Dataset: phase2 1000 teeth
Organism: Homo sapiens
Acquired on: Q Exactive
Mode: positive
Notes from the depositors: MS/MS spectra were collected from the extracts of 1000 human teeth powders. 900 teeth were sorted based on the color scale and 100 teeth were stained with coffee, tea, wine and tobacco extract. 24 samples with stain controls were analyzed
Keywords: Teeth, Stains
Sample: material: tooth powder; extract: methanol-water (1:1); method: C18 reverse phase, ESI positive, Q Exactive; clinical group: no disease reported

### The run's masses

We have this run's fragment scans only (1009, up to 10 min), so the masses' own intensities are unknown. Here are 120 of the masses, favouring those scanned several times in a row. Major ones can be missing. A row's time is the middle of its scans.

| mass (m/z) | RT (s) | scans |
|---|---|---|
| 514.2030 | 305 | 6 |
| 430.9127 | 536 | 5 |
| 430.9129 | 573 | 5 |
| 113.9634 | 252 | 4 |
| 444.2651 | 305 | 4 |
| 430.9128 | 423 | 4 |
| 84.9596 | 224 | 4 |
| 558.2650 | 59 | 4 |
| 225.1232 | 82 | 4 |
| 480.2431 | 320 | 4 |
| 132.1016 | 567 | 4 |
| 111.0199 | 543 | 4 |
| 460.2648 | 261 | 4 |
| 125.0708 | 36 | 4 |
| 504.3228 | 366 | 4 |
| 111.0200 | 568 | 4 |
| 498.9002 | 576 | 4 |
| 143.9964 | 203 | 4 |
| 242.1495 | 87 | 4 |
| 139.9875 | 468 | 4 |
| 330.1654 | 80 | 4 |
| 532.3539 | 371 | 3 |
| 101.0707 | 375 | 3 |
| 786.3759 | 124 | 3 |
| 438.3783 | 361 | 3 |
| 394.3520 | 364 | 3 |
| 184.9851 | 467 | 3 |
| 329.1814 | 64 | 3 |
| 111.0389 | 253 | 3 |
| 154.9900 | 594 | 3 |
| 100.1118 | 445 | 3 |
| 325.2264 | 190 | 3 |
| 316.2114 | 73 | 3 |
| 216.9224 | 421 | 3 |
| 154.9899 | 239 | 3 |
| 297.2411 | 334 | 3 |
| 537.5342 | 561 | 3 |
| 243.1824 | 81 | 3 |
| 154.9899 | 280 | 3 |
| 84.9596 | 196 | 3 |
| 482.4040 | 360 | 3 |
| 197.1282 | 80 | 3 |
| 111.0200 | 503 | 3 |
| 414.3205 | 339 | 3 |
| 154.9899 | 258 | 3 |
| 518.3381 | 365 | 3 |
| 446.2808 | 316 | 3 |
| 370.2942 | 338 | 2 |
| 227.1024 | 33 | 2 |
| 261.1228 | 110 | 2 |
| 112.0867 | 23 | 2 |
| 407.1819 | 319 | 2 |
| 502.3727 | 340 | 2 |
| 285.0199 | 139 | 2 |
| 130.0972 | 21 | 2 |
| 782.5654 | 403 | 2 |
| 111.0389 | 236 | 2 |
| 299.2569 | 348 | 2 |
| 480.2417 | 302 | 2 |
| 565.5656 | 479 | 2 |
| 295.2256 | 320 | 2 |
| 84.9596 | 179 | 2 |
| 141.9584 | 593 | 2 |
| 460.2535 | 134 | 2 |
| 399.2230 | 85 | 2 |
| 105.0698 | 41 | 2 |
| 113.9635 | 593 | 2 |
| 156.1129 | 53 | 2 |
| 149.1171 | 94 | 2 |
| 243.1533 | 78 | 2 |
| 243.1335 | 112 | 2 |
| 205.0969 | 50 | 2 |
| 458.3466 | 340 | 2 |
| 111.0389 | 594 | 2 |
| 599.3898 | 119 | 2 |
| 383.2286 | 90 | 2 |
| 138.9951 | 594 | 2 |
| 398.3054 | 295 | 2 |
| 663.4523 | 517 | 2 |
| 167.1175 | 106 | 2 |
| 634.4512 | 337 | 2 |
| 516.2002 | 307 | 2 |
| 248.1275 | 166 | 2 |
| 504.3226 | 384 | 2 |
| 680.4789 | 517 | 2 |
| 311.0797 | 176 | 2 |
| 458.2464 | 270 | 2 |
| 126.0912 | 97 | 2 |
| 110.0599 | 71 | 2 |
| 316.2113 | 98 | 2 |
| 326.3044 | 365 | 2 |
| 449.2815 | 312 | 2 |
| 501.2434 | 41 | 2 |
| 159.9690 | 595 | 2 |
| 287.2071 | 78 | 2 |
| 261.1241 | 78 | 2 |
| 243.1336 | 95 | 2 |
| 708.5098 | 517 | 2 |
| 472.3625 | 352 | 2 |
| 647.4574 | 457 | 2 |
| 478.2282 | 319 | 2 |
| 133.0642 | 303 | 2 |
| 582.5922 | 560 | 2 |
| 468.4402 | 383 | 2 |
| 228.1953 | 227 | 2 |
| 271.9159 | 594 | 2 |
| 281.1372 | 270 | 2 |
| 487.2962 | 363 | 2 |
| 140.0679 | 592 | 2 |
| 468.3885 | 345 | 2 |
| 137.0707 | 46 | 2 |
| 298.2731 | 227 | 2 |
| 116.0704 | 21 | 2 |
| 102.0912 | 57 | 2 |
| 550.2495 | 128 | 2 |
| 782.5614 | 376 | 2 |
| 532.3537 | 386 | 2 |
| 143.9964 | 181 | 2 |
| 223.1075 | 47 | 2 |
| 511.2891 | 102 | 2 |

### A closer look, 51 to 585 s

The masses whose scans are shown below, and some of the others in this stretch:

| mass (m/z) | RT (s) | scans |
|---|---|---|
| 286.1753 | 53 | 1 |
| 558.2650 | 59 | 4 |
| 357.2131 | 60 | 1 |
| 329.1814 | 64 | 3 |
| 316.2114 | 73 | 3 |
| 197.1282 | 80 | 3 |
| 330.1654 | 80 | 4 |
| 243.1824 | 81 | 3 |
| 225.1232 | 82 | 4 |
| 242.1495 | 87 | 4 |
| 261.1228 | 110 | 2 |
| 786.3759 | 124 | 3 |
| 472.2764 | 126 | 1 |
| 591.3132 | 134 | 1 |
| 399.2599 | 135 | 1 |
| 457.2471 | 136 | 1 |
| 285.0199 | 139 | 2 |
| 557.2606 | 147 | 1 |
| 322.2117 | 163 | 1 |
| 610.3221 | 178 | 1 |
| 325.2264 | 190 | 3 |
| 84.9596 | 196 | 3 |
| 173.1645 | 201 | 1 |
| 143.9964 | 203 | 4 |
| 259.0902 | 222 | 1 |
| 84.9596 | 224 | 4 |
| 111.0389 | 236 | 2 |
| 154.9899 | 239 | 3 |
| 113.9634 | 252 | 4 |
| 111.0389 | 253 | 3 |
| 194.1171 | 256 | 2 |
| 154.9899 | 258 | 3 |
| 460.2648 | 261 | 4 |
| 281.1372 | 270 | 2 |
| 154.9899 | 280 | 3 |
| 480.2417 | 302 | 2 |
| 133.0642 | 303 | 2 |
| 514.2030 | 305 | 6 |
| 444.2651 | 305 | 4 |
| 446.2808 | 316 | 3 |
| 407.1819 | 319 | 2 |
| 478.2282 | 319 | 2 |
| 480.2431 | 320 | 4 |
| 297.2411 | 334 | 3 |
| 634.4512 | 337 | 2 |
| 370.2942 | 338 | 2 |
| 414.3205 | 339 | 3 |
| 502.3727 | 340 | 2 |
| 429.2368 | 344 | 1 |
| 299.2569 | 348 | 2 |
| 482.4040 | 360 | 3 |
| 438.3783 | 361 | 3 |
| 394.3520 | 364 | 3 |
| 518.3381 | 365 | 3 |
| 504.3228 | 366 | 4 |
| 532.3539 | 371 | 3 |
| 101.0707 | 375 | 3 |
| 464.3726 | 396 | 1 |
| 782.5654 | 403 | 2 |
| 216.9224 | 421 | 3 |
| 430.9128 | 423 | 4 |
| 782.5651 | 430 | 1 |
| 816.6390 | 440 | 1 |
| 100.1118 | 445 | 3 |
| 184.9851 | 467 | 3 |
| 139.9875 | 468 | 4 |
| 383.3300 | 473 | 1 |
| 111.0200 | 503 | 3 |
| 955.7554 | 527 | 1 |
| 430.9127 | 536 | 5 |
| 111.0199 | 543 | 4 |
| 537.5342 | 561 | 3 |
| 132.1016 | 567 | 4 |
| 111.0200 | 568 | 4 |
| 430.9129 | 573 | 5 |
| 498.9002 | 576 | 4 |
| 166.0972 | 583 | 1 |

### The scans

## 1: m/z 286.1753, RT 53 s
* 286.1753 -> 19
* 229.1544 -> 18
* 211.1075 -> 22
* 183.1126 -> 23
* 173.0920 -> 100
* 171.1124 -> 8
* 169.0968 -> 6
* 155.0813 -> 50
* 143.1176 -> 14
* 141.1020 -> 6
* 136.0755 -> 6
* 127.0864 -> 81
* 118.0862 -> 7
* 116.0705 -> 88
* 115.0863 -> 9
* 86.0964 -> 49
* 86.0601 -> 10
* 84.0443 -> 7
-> C13H24N3O4+; most likely C13H23N3O4 as [M+H]+. No structure assigned. Estimated probability 0.96.
Candidates for C13H23N3O4 [M+H]+, with the chance of each:
- CC(C)CC(N)C(=O)NCC(=O)N1CCCC1C(=O)O 0.21
- Gly-Leu-Pro, CC(C)CC(NC(=O)CN)C(=O)N1CCCC1C(=O)O 0.12
- Ile-Gly-Pro, CCC(C)C(N)C(=O)NCC(=O)N1CCCC1C(=O)O 0.05
- none of these 0.62
Peak assignments:
- m/z 84.0443 C4H6NO+
- m/z 86.0601 C4H8NO+
- m/z 86.0964 C5H12N+
- m/z 115.0863 C5H11N2O+
- m/z 116.0705 C5H10NO2+
- m/z 118.0862 C5H12NO2+
- m/z 127.0864 C6H11N2O+
- m/z 136.0755 C8H10NO+
- m/z 141.1020 C7H13N2O+
- m/z 143.1176 C7H15N2O+
- m/z 155.0813 C7H11N2O2+
- m/z 169.0968 C8H13N2O2+
- m/z 171.1124 C8H15N2O2+
- m/z 173.0920 C7H13N2O3+
- m/z 183.1126 C9H15N2O2+
- m/z 211.1075 C10H15N2O3+ (loss of C3H9NO)
- m/z 229.1544 C11H21N2O3+ (loss of C2H3NO)
- m/z 286.1753 C13H24N3O4+ (precursor)

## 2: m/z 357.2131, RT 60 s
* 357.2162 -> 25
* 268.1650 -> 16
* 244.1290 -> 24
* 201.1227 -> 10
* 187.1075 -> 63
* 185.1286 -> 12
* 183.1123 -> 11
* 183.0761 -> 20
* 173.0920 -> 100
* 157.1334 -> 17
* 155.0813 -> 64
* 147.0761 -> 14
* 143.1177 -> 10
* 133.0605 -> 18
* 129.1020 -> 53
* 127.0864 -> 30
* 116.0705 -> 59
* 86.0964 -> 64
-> C16H29N4O5+; most likely C16H28N4O5 as [M+H]+. No structure assigned. Estimated probability 0.91.
Candidates for C16H28N4O5 [M+H]+, with the chance of each:
- Gln-Pro-Ile, CCC(C)C(NC(=O)C1CCCN1C(=O)C(N)CCC(N)=O)C(=O)O 0.10
- none of these 0.90
Peak assignments:
- m/z 86.0964 C5H12N+
- m/z 116.0705 C5H10NO2+
- m/z 127.0864 C6H11N2O+
- m/z 129.1020 C6H13N2O+
- m/z 133.0605 C4H9N2O3+
- m/z 143.1177 C7H15N2O+
- m/z 147.0761 C5H11N2O3+
- m/z 155.0813 C7H11N2O2+
- m/z 157.1334 C8H17N2O+
- m/z 173.0920 C7H13N2O3+
- m/z 183.0761 C8H11N2O3+
- m/z 183.1123 C9H15N2O2+
- m/z 185.1286 C9H17N2O2+
- m/z 187.1075 C8H15N2O3+
- m/z 201.1227 C9H17N2O3+
- m/z 244.1290 C10H18N3O4+
- m/z 268.1650 C13H22N3O3+ (loss of C3H7NO2)
- m/z 357.2162 C16H29N4O5+ (precursor)

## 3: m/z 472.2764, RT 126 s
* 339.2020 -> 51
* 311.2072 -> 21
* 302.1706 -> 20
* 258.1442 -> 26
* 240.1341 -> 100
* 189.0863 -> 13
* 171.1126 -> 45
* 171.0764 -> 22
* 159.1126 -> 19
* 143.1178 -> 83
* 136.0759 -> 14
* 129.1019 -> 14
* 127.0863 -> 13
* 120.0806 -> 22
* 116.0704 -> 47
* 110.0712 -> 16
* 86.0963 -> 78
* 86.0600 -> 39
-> C21H38N5O7+; most likely C21H37N5O7 as [M+H]+. No structure assigned. Estimated probability 0.95.
Peak assignments:
- m/z 86.0600 C4H8NO+
- m/z 86.0963 C5H12N+
- m/z 110.0712 C5H8N3+
- m/z 116.0704 C5H10NO2+
- m/z 120.0806 C8H10N+
- m/z 127.0863 C6H11N2O+
- m/z 129.1019 C6H13N2O+
- m/z 136.0759 C8H10NO+
- m/z 143.1178 C7H15N2O+
- m/z 159.1126 C7H15N2O2+
- m/z 171.0764 C7H11N2O3+
- m/z 171.1126 C8H15N2O2+
- m/z 189.0863 C7H13N2O4+
- m/z 240.1341 C11H18N3O3+
- m/z 258.1442 C11H20N3O4+
- m/z 302.1706 C13H24N3O5+
- m/z 339.2020 C16H27N4O4+

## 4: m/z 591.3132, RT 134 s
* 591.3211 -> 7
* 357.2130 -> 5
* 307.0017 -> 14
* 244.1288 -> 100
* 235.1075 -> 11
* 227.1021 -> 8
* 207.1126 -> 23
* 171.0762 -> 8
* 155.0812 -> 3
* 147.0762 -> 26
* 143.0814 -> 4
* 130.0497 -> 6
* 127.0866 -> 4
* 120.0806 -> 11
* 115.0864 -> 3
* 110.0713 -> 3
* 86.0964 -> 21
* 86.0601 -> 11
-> Small ions: 171.0762 C7H11N2O3+, 147.0762 C5H11N2O3+, 130.0497 C5H8NO3+, 120.0806 C8H10N+, 86.0964 C5H12N+, 86.0601 C4H8NO+. Possible markers: 86.0964 (leucine or isoleucine immonium).

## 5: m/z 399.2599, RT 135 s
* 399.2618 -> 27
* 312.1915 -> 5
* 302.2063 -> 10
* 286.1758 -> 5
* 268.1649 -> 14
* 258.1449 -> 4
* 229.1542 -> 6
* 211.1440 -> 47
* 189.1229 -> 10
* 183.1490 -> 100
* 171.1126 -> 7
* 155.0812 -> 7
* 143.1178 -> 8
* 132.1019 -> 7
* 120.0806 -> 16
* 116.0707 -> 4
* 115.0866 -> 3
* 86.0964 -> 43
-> C19H35N4O5+; most likely C19H34N4O5 as [M+H]+. No structure assigned. Estimated probability 0.94. Class: Polypeptides.
Peak assignments:
- m/z 86.0964 C5H12N+
- m/z 120.0806 C8H10N+
- m/z 132.1019 C6H14NO2+
- m/z 143.1178 C7H15N2O+
- m/z 155.0812 C7H11N2O2+
- m/z 171.1126 C8H15N2O2+
- m/z 183.1490 C10H19N2O+
- m/z 189.1229 C8H17N2O3+
- m/z 211.1440 C11H19N2O2+
- m/z 229.1542 C11H21N2O3+
- m/z 268.1649 C13H22N3O3+
- m/z 286.1758 C13H24N3O4+
- m/z 302.2063 C14H28N3O4+ (loss of C5H7NO)
- m/z 312.1915 C15H26N3O4+ (loss of C4H9NO)
- m/z 399.2618 C19H35N4O5+ (precursor)

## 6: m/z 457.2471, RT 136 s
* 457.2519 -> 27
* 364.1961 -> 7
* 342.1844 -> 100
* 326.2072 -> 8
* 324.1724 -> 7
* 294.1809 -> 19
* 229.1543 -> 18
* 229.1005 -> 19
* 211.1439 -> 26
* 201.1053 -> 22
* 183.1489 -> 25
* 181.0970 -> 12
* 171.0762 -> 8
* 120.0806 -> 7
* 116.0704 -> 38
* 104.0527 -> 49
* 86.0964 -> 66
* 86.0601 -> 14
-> C21H37N4O5S+; most likely C21H36N4O5S as [M+H]+. No structure assigned. Estimated probability 0.99. Class: Polypeptides.
Candidates for C21H36N4O5S [M+H]+, with the chance of each:
- CSCCC(N)C(=O)N1CCCC1C(=O)NC(CC(C)C)C(=O)N1CCCC1C(=O)O (in silico) 0.09
- CCC(C)C(NC(=O)C1CCCN1C(=O)C(N)CCSC)C(=O)N1CCCC1C(=O)O (in silico) 0.05
- none of these 0.86
Peak assignments:
- m/z 86.0601 C4H8NO+
- m/z 86.0964 C5H12N+
- m/z 104.0527 C4H10NS+
- m/z 116.0704 C5H10NO2+
- m/z 120.0806 C8H10N+
- m/z 171.0762 C7H11N2O3+
- m/z 181.0970 C9H13N2O2+
- m/z 183.1489 C10H19N2O+
- m/z 201.1053 C9H17N2OS+
- m/z 211.1439 C11H19N2O2+
- m/z 229.1543 C11H21N2O3+
- m/z 294.1809 C15H24N3O3+
- m/z 324.1724 C16H26N3O2S+
- m/z 326.2072 C16H28N3O4+
- m/z 342.1844 C16H28N3O3S+
- m/z 457.2519 C21H37N4O5S+ (precursor)

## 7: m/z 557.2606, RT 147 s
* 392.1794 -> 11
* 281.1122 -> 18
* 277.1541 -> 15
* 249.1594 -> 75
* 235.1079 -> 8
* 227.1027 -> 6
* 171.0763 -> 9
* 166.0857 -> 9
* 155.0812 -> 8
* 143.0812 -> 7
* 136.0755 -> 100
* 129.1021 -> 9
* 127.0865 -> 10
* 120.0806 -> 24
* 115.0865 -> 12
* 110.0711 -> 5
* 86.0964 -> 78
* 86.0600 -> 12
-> C28H37N4O8+; most likely C28H36N4O8 as [M+H]+. No structure assigned. Estimated probability 0.99.
Candidates for C28H36N4O8 [M+H]+, with the chance of each:
- CC(C)CC(NC(=O)C(N)Cc1ccc(O)cc1)C(=O)NC(CC(=O)O)C(=O)NC(Cc1ccccc1)C(=O)O (in silico) 0.13
- CCC(C)C(NC(=O)C(N)Cc1ccc(O)cc1)C(=O)NC(CC(=O)O)C(=O)NC(Cc1ccccc1)C(=O)O (in silico) 0.03
- none of these 0.84
Peak assignments:
- m/z 86.0600 C4H8NO+
- m/z 86.0964 C5H12N+
- m/z 110.0711 C5H8N3+
- m/z 115.0865 C5H11N2O+
- m/z 120.0806 C8H10N+
- m/z 127.0865 C6H11N2O+
- m/z 129.1021 C6H13N2O+
- m/z 136.0755 C8H10NO+
- m/z 143.0812 C6H11N2O2+
- m/z 155.0812 C7H11N2O2+
- m/z 166.0857 C9H12NO2+
- m/z 171.0763 C7H11N2O3+
- m/z 227.1027 C10H15N2O4+
- m/z 235.1079 C12H15N2O3+
- m/z 249.1594 C14H21N2O2+
- m/z 277.1541 C15H21N2O3+
- m/z 281.1122 C13H17N2O5+
- m/z 392.1794 C19H26N3O6+

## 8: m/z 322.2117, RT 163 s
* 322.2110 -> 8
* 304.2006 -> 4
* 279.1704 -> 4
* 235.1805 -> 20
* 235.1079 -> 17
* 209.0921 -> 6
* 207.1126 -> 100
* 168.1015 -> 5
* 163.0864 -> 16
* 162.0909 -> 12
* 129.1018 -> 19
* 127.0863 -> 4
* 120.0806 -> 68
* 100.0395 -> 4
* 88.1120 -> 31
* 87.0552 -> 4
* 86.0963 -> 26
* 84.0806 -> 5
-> C17H28N3O3+; most likely C17H27N3O3 as [M+H]+. No structure assigned. Estimated probability 0.90. Class: Carboxylic acids and derivatives.
Candidates for C17H27N3O3 [M+H]+, with the chance of each:
- CCC(C)CNC(=O)C(Cc1ccccc1)NC(=O)C(N)CO (in silico) 0.12
- CC(C)CCNC(=O)C(Cc1ccccc1)NC(=O)C(N)CO (in silico) 0.10
- none of these 0.78
Peak assignments:
- m/z 84.0806 C5H10N+
- m/z 86.0963 C5H12N+
- m/z 87.0552 C3H7N2O+
- m/z 88.1120 C5H14N+
- m/z 120.0806 C8H10N+
- m/z 129.1018 C6H13N2O+
- m/z 162.0909 C10H12NO+
- m/z 163.0864 C9H11N2O+
- m/z 168.1015 C9H14NO2+
- m/z 207.1126 C11H15N2O2+
- m/z 209.0921 C10H13N2O3+
- m/z 235.1079 C12H15N2O3+ (loss of C5H13N)
- m/z 235.1805 C14H23N2O+ (loss of C3H5NO2)
- m/z 279.1704 C15H23N2O3+ (loss of C2H5N)
- m/z 322.2110 C17H28N3O3+ (precursor)

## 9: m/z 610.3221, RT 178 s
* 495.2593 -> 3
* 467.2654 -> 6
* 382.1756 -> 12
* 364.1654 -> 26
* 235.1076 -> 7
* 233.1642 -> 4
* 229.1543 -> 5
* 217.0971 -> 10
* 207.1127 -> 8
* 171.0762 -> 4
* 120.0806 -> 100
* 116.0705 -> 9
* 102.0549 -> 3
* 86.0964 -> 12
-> C32H44N5O7+; most likely C32H43N5O7 as [M+H]+. No structure assigned. Estimated probability 0.97. Class: Polypeptides.
Candidates for C32H43N5O7 [M+H]+, with the chance of each:
- CC(C)CC(NC(=O)C(Cc1ccccc1)NC(=O)C(CO)NC(=O)C(N)Cc1ccccc1)C(=O)N1CCCC1C(=O)O (in silico) 0.14
- CCC(C)C(NC(=O)C(Cc1ccccc1)NC(=O)C(CO)NC(=O)C(N)Cc1ccccc1)C(=O)N1CCCC1C(=O)O (in silico) 0.10
- none of these 0.76
Peak assignments:
- m/z 86.0964 C5H12N+
- m/z 116.0705 C5H10NO2+
- m/z 120.0806 C8H10N+
- m/z 207.1127 C11H15N2O2+
- m/z 217.0971 C12H13N2O2+
- m/z 229.1543 C11H21N2O3+
- m/z 233.1642 C14H21N2O+
- m/z 235.1076 C12H15N2O3+
- m/z 364.1654 C21H22N3O3+
- m/z 382.1756 C21H24N3O4+
- m/z 467.2654 C26H35N4O4+

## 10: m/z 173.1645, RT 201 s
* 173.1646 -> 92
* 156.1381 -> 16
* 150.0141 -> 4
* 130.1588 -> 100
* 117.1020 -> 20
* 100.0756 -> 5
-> C9H21N2O+; most likely C9H20N2O as [M+H]+. No structure assigned. Estimated probability 0.99.
Candidates for C9H20N2O [M+H]+, with the chance of each:
- 1,1-dibutylurea, CCCCN(CCCC)C(N)=O 0.46
- none of these 0.54
Peak assignments:
- m/z 100.0756 C5H10NO+ (loss of C4H11N)
- m/z 117.1020 C5H13N2O+ (loss of C4H8)
- m/z 130.1588 C8H20N+ (loss of HNCO)
- m/z 156.1381 C9H18NO+ (loss of NH3)
- m/z 173.1646 C9H21N2O+ (precursor)

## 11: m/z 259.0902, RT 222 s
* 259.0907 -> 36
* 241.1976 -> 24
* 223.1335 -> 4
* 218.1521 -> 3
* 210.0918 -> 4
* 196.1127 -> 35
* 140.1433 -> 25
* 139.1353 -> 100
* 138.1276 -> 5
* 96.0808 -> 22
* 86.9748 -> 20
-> No annotation.

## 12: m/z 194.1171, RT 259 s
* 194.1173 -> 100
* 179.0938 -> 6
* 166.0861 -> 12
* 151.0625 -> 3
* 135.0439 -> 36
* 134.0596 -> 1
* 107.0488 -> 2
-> Ion formula C11H16NO2+; adduct and structure open. Estimated probability 1.00.
Candidates, with the chance of each:
- Ethyl 4-(dimethylamino)benzoate, CCOC(=O)c1ccc(N(C)C)cc1 as [M+H]+ 0.24
- 2-ethoxy-4-[1-hydroxy-2-(methylamino)ethyl]phenol, CCOc1cc(C(O)CNC)ccc1O as [M+H-H2O]+ 0.07
- none of these 0.69
Peak assignments:
- m/z 107.0488 C7H7O+ (loss of C4H9NO)
- m/z 135.0439 C8H7O2+ (loss of C3H9N)
- m/z 166.0861 C9H12NO2+ (loss of C2H4)
- m/z 179.0938 C10H13NO2+•
- m/z 194.1173 C11H16NO2+ (precursor)

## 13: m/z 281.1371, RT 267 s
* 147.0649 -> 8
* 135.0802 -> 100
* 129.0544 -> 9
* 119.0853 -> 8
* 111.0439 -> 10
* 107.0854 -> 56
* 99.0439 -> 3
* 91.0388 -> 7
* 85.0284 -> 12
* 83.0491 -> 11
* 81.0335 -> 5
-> Ion formula C15H21O5+; adduct and structure open. Estimated probability 0.99.
Candidates for C15H22O6 [M+H-H2O]+, with the chance of each:
- Cc1ccc(C2OC(CO)C(O)C(C(O)CO)O2)cc1C 0.09
- Cc1ccc(C2OCC(O)C(C(O)C(O)CO)O2)c(C)c1 0.05
- none of these 0.86
Peak assignments:
- m/z 81.0335 C5H5O+
- m/z 83.0491 C5H7O+
- m/z 85.0284 C4H5O2+
- m/z 91.0388 C3H7O3+
- m/z 107.0854 C8H11+
- m/z 111.0439 C6H7O2+
- m/z 119.0853 C9H11+
- m/z 129.0544 C6H9O3+
- m/z 135.0802 C9H11O+
- m/z 147.0649 C6H11O4+

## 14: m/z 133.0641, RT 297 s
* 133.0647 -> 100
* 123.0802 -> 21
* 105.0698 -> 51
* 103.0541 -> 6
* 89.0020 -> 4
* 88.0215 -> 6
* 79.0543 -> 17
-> Ion formula C9H9O+; adduct and structure open. Estimated probability 1.00.
Peak assignments:
- m/z 79.0543 C6H7+ (loss of C3H2O)
- m/z 103.0541 C8H7+ (loss of CH2O)
- m/z 105.0698 C8H9+ (loss of CO)
- m/z 133.0647 C9H9O+ (precursor)

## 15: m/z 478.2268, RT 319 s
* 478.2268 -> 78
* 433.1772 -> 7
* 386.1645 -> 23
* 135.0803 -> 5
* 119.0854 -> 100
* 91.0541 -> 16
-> Level 4: C21H36NO11+.
Peak assignments:
- m/z 91.0541 C7H7+
- m/z 119.0854 C9H11+
- m/z 135.0803 C9H11O+
- m/z 386.1645 C14H28NO11+ (loss of C7H8)
- m/z 478.2268 C21H36NO11+ (precursor)

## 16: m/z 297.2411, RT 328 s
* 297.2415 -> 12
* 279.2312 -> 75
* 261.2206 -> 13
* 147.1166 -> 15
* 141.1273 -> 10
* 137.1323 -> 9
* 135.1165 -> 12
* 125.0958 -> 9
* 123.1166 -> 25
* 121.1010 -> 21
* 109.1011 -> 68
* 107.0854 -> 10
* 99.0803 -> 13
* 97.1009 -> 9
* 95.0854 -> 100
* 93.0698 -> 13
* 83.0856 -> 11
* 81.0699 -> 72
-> Ion formula C18H33O3+; adduct and structure open. Estimated probability 1.00.
Peak assignments:
- m/z 81.0699 C6H9+
- m/z 83.0856 C6H11+
- m/z 93.0698 C7H9+
- m/z 95.0854 C7H11+
- m/z 97.1009 C7H13+
- m/z 99.0803 C6H11O+
- m/z 107.0854 C8H11+
- m/z 109.1011 C8H13+
- m/z 121.1010 C9H13+
- m/z 123.1166 C9H15+
- m/z 125.0958 C8H13O+
- m/z 135.1165 C10H15+
- m/z 137.1323 C10H17+
- m/z 141.1273 C9H17O+
- m/z 147.1166 C11H15+
- m/z 261.2206 C18H29O+ (loss of 2 H2O)
- m/z 279.2312 C18H31O2+ (loss of H2O)
- m/z 297.2415 C18H33O3+ (precursor)

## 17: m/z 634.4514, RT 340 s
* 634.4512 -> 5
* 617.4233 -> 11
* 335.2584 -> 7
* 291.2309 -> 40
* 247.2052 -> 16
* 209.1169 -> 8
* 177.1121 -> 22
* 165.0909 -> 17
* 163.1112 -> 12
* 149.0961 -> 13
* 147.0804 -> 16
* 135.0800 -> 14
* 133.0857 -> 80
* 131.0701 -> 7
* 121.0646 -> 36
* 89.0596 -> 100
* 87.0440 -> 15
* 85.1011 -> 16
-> Putatively Nonoxynol-9 (C33H60O10, [M+NH4]+): CCCCCCCCCc1ccc(OCCOCCOCCOCCOCCOCCOCCOCCOCCO)cc1.
Peak assignments:
- m/z 85.1011 C6H13+ (*CCCCCC)
- m/z 87.0440 C4H7O2+
- m/z 89.0596 C4H9O2+ (*CCOCCO)
- m/z 121.0646 C8H9O+
- m/z 131.0701 C6H11O3+
- m/z 133.0857 C6H13O3+ (*CCOCCOCCO)
- m/z 135.0800 C9H11O+
- m/z 147.0804 C10H11O+
- m/z 149.0961 C10H13O+
- m/z 163.1112 C11H15O+
- m/z 165.0909 C10H13O2+
- m/z 177.1121 C8H17O4+ (*CCOCCOCCOCCO)
- m/z 209.1169 C12H17O3+
- m/z 247.2052 C17H27O+ (*CCOc1ccc(CCCCCCCCC)cc1)
- m/z 291.2309 C19H31O2+ (*CCOCCOc1ccc(CCCCCCCCC)cc1)
- m/z 335.2584 C21H35O3+ (*CCOCCOCCOc1ccc(CCCCCCCCC)cc1)
- m/z 617.4233 C33H61O10+ (loss of NH3)
- m/z 634.4512 C33H64NO10+ (precursor)

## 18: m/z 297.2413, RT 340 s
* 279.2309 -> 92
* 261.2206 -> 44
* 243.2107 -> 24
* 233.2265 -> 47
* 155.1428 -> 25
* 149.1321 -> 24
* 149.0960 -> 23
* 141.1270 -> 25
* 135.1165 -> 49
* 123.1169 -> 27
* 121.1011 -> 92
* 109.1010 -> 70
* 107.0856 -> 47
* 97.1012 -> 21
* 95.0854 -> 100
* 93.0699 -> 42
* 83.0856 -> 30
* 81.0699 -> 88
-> Ion formula C18H33O3+; adduct and structure open. Estimated probability 1.00.
Peak assignments:
- m/z 81.0699 C6H9+
- m/z 83.0856 C6H11+
- m/z 93.0699 C7H9+
- m/z 95.0854 C7H11+
- m/z 97.1012 C7H13+
- m/z 107.0856 C8H11+
- m/z 109.1010 C8H13+
- m/z 121.1011 C9H13+
- m/z 123.1169 C9H15+
- m/z 135.1165 C10H15+
- m/z 141.1270 C9H17O+
- m/z 149.0960 C10H13O+
- m/z 149.1321 C11H17+
- m/z 155.1428 C10H19O+
- m/z 233.2265 C17H29+ (loss of CH2O2 + H2O)
- m/z 243.2107 C18H27+ (loss of 3 H2O)
- m/z 261.2206 C18H29O+ (loss of 2 H2O)
- m/z 279.2309 C18H31O2+ (loss of H2O)

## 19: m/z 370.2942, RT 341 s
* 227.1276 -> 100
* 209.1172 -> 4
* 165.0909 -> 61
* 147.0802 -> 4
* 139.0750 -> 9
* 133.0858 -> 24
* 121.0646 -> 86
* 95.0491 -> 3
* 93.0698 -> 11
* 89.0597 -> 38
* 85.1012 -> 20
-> C21H40NO4+; most likely C21H36O4 as [M+NH4]+. No structure assigned. Estimated probability 0.99.
Candidates for C21H36O4 [M+NH4]+, with the chance of each:
- CCCCCCC(C)(C)c1ccc(OCCOCCOCCO)cc1 0.29
- none of these 0.71
Peak assignments:
- m/z 85.1012 C6H13+
- m/z 93.0698 C7H9+
- m/z 121.0646 C8H9O+
- m/z 139.0750 C8H11O2+
- m/z 147.0802 C10H11O+
- m/z 165.0909 C10H13O2+
- m/z 227.1276 C12H19O4+

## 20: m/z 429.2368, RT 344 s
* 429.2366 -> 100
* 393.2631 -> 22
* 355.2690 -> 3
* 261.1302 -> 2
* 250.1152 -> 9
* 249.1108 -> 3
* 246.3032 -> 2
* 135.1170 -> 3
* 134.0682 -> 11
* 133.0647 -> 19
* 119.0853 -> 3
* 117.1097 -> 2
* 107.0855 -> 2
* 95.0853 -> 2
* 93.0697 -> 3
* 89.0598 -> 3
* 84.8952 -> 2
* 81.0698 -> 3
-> Small ions: 135.1170 C10H15+, 119.0853 C9H11+, 107.0855 C8H11+, 95.0853 C7H11+, 93.0697 C7H9+, 89.0598 C4H9O2+, 81.0698 C6H9+.

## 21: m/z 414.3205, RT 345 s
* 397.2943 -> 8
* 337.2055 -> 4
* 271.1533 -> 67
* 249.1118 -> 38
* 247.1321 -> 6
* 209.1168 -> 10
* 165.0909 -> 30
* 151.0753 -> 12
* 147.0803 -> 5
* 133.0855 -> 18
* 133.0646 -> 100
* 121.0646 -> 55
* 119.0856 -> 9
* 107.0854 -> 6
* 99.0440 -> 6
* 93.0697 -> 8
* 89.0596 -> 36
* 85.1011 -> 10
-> C23H44NO5+; most likely C23H40O5 as [M+NH4]+. No structure assigned. Estimated probability 0.94.
Peak assignments:
- m/z 85.1011 C6H13+
- m/z 93.0697 C7H9+
- m/z 99.0440 C5H7O2+
- m/z 107.0854 C8H11+
- m/z 119.0856 C9H11+
- m/z 121.0646 C8H9O+
- m/z 133.0646 C9H9O+
- m/z 147.0803 C10H11O+
- m/z 151.0753 C9H11O2+
- m/z 165.0909 C10H13O2+
- m/z 209.1168 C12H17O3+
- m/z 271.1533 C14H23O5+
- m/z 397.2943 C23H41O5+ (loss of NH3)

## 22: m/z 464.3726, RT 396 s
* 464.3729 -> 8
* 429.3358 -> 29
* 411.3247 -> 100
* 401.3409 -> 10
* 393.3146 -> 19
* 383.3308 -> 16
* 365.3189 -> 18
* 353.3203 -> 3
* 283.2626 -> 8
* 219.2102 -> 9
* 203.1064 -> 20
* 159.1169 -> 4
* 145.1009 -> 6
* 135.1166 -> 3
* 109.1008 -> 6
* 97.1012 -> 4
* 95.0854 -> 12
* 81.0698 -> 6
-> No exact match. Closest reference: cholestan-6-oxo-3,5-diol (LMST01010126), CC(C)CCCC(C)C1CCC2C3CC(=O)C4(O)CC(O)CCC4(C)C3CCC12C ([M+NH4]+ 436.3785), shifted by +27.9949 (+CO). That gives C28H46O4 ([M+NH4]+). Treat the relationship as a lead only.
Peak assignments:
- m/z 81.0698 C6H9+
- m/z 95.0854 C7H11+
- m/z 97.1012 C7H13+
- m/z 109.1008 C8H13+
- m/z 135.1166 C10H15+
- m/z 145.1009 C11H13+
- m/z 159.1169 C12H15+
- m/z 203.1064 C13H15O2+
- m/z 365.3189 C27H41+
- m/z 383.3308 C27H43O+
- m/z 393.3146 C28H41O+
- m/z 401.3409 C27H45O2+ (loss of CH5NO2)
- m/z 411.3247 C28H43O2+ (loss of 2 H2O + NH3)
- m/z 429.3358 C28H45O3+ (loss of H2O + NH3)
- m/z 464.3729 C28H50NO4+ (precursor)

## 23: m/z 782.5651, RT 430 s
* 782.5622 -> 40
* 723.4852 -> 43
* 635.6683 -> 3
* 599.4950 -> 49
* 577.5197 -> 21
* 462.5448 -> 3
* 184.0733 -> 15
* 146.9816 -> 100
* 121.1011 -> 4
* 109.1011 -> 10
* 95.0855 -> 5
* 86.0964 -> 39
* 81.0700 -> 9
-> [M+Na]+ of PC 34:1, C42H82NO8P. Estimated probability 0.93.
Peak assignments:
- m/z 81.0700 C6H9+
- m/z 86.0964 C5H12N+
- m/z 95.0855 C7H11+
- m/z 109.1011 C8H13+
- m/z 121.1011 C9H13+
- m/z 146.9816 C2H5NaO4P+
- m/z 577.5197 C37H69O4+
- m/z 782.5622 C42H82NNaO8P+ (precursor)

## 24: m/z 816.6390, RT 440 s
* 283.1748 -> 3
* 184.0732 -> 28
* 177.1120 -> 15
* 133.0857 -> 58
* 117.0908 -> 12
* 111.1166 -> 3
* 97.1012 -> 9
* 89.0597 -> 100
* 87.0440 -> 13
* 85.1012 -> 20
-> C42H90NO13+; most likely C42H86O13 as [M+NH4]+. No structure assigned. Estimated probability 0.95.
Peak assignments:
- m/z 85.1012 C6H13+
- m/z 87.0440 C4H7O2+
- m/z 89.0597 C4H9O2+
- m/z 97.1012 C7H13+
- m/z 117.0908 C6H13O2+
- m/z 133.0857 C6H13O3+
- m/z 177.1120 C8H17O4+

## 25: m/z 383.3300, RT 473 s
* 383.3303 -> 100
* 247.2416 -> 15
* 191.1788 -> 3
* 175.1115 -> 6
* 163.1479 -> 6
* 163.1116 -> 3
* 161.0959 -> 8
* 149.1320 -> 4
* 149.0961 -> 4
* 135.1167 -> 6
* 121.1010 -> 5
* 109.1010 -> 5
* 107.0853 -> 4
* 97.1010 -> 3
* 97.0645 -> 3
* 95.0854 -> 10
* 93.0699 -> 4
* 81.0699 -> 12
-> C27H43O+; most likely C27H42O as [M+H]+. No structure assigned. Estimated probability 0.81. Class: Steroids and steroid derivatives.
Candidates for C27H42O [M+H]+, with the chance of each:
- 3,5-cholestadien-7-one, CC(C)CCCC(C)C1CCC2C3C(=O)C=C4C=CCCC4(C)C3CCC12C 0.20
- CC(C)CCCC(C)C1CCC2C3=CC=C4CC(=O)CCC4(C)C3CCC21C 0.18
- none of these 0.62
Peak assignments:
- m/z 81.0699 C6H9+
- m/z 93.0699 C7H9+
- m/z 95.0854 C7H11+
- m/z 97.0645 C6H9O+
- m/z 97.1010 C7H13+
- m/z 107.0853 C8H11+
- m/z 109.1010 C8H13+
- m/z 121.1010 C9H13+
- m/z 135.1167 C10H15+
- m/z 149.0961 C10H13O+
- m/z 149.1320 C11H17+
- m/z 161.0959 C11H13O+
- m/z 163.1116 C11H15O+
- m/z 163.1479 C12H19+
- m/z 175.1115 C12H15O+
- m/z 191.1788 C14H23+
- m/z 247.2416 C18H31+
- m/z 383.3303 C27H43O+ (precursor)

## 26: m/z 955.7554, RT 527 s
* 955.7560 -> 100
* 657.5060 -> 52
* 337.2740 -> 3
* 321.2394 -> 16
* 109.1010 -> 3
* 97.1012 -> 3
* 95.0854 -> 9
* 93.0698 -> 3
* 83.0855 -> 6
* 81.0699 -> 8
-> Ion formula probably C57H104NaO9+.
Peak assignments:
- m/z 81.0699 C6H9+
- m/z 83.0855 C6H11+
- m/z 93.0698 C7H9+
- m/z 95.0854 C7H11+
- m/z 97.1012 C7H13+
- m/z 109.1010 C8H13+
- m/z 321.2394 C18H34NaO3+
- m/z 337.2740 C21H37O3+
- m/z 955.7560 C57H104NaO9+ (precursor)

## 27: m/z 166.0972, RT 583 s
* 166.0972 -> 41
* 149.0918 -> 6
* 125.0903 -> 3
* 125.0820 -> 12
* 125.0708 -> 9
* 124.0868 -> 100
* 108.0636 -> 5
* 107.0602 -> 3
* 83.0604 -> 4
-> C8H12N3O+; most likely C8H11N3O as [M+H]+. No structure assigned. Estimated probability 0.97. Class: Organonitrogen compounds.
Candidates for C8H11N3O [M+H]+, with the chance of each:
- N-(4,6-dimethylpyrimidin-2-yl)acetamide, CC(=O)Nc1nc(C)cc(C)n1 0.05
- N-(2,5-dimethylpyrimidin-4-yl)acetamide, CC(=O)Nc1nc(C)ncc1C (in silico) 0.05
- none of these 0.90
Peak assignments:
- m/z 124.0868 C6H10N3+ (loss of C2H2O)
- m/z 125.0708 C6H9N2O+ (loss of C2H3N)
- m/z 166.0972 C8H12N3O+ (precursor)

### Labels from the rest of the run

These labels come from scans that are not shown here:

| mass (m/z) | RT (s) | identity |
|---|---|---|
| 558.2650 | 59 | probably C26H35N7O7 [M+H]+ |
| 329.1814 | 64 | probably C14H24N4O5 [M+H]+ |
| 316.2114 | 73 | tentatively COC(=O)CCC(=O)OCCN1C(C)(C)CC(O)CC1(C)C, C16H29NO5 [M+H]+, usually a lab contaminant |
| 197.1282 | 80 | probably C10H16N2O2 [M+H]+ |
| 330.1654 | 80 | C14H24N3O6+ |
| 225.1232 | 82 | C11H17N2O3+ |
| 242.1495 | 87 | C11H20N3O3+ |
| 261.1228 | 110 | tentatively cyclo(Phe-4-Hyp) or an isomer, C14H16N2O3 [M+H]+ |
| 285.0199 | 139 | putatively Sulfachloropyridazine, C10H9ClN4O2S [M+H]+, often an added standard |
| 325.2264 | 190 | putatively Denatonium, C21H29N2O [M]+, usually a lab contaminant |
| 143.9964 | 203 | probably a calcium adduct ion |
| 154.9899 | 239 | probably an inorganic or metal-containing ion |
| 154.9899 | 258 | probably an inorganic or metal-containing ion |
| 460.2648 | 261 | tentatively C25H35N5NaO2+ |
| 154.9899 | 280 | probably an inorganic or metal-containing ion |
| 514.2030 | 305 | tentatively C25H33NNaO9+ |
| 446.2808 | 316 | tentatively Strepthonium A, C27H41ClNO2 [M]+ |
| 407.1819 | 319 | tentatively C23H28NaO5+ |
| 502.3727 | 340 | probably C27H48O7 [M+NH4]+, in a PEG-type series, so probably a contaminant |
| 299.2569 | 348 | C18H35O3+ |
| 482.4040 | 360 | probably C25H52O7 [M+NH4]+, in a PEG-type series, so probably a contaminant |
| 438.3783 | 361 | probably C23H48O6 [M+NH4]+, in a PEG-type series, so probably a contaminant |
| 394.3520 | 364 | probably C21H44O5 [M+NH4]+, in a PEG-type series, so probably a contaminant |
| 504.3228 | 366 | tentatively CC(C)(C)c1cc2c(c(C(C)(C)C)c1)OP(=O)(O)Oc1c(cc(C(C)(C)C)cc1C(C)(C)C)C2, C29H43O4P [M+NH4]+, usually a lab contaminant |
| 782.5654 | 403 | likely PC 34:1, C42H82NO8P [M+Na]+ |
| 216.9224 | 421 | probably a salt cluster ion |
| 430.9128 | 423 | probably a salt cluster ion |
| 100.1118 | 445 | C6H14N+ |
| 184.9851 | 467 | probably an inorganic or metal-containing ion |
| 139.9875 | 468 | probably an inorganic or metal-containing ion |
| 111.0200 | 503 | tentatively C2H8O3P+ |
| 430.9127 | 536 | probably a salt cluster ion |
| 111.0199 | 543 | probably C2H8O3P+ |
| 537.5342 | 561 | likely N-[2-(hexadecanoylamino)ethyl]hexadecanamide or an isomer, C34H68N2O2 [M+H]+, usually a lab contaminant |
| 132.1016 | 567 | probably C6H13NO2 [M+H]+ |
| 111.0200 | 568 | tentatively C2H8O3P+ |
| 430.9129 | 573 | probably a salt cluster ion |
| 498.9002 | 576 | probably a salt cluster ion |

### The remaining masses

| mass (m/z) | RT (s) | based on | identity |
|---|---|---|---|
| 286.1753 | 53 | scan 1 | probably C13H23N3O4 [M+H]+ |
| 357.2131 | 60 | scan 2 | probably C16H28N4O5 [M+H]+ |
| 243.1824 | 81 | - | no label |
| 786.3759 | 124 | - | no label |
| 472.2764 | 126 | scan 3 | probably C21H37N5O7 [M+H]+ |
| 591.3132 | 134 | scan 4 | no label |
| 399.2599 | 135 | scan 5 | probably C19H34N4O5 [M+H]+ |
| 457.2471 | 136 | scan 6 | probably C21H36N4O5S [M+H]+ |
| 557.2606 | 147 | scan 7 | probably C28H36N4O8 [M+H]+ |
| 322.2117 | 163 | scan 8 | probably C17H27N3O3 [M+H]+ |
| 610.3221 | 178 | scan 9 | probably C32H43N5O7 [M+H]+ |
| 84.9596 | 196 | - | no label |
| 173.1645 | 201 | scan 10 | probably C9H20N2O [M+H]+ |
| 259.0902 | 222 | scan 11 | no label |
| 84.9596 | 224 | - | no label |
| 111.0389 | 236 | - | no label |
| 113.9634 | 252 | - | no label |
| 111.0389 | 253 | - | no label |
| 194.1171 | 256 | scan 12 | C11H16NO2+ |
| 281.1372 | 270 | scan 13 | C15H21O5+ |
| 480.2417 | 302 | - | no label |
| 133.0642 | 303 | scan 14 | C9H9O+ |
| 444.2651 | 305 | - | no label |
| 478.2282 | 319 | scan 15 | C21H36NO11+ |
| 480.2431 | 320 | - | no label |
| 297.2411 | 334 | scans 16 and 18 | C18H33O3+ |
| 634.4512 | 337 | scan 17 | putatively Nonoxynol-9, C33H60O10 [M+NH4]+, usually a lab contaminant |
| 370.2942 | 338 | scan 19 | probably C21H36O4 [M+NH4]+, in a PEG-type series, so probably a contaminant |
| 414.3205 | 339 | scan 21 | probably C23H40O5 [M+NH4]+, in a PEG-type series, so probably a contaminant |
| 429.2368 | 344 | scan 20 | no label |
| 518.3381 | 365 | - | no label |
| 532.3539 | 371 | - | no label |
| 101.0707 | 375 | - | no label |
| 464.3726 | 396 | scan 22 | probably C28H46O4 [M+NH4]+ |
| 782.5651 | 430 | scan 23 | PC 34:1, C42H82NO8P [M+Na]+ |
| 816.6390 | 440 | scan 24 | probably C42H86O13 [M+NH4]+ |
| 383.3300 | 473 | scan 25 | probably C27H42O [M+H]+ |
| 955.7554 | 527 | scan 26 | tentatively C57H104NaO9+ |
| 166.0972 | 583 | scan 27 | probably C8H11N3O [M+H]+ |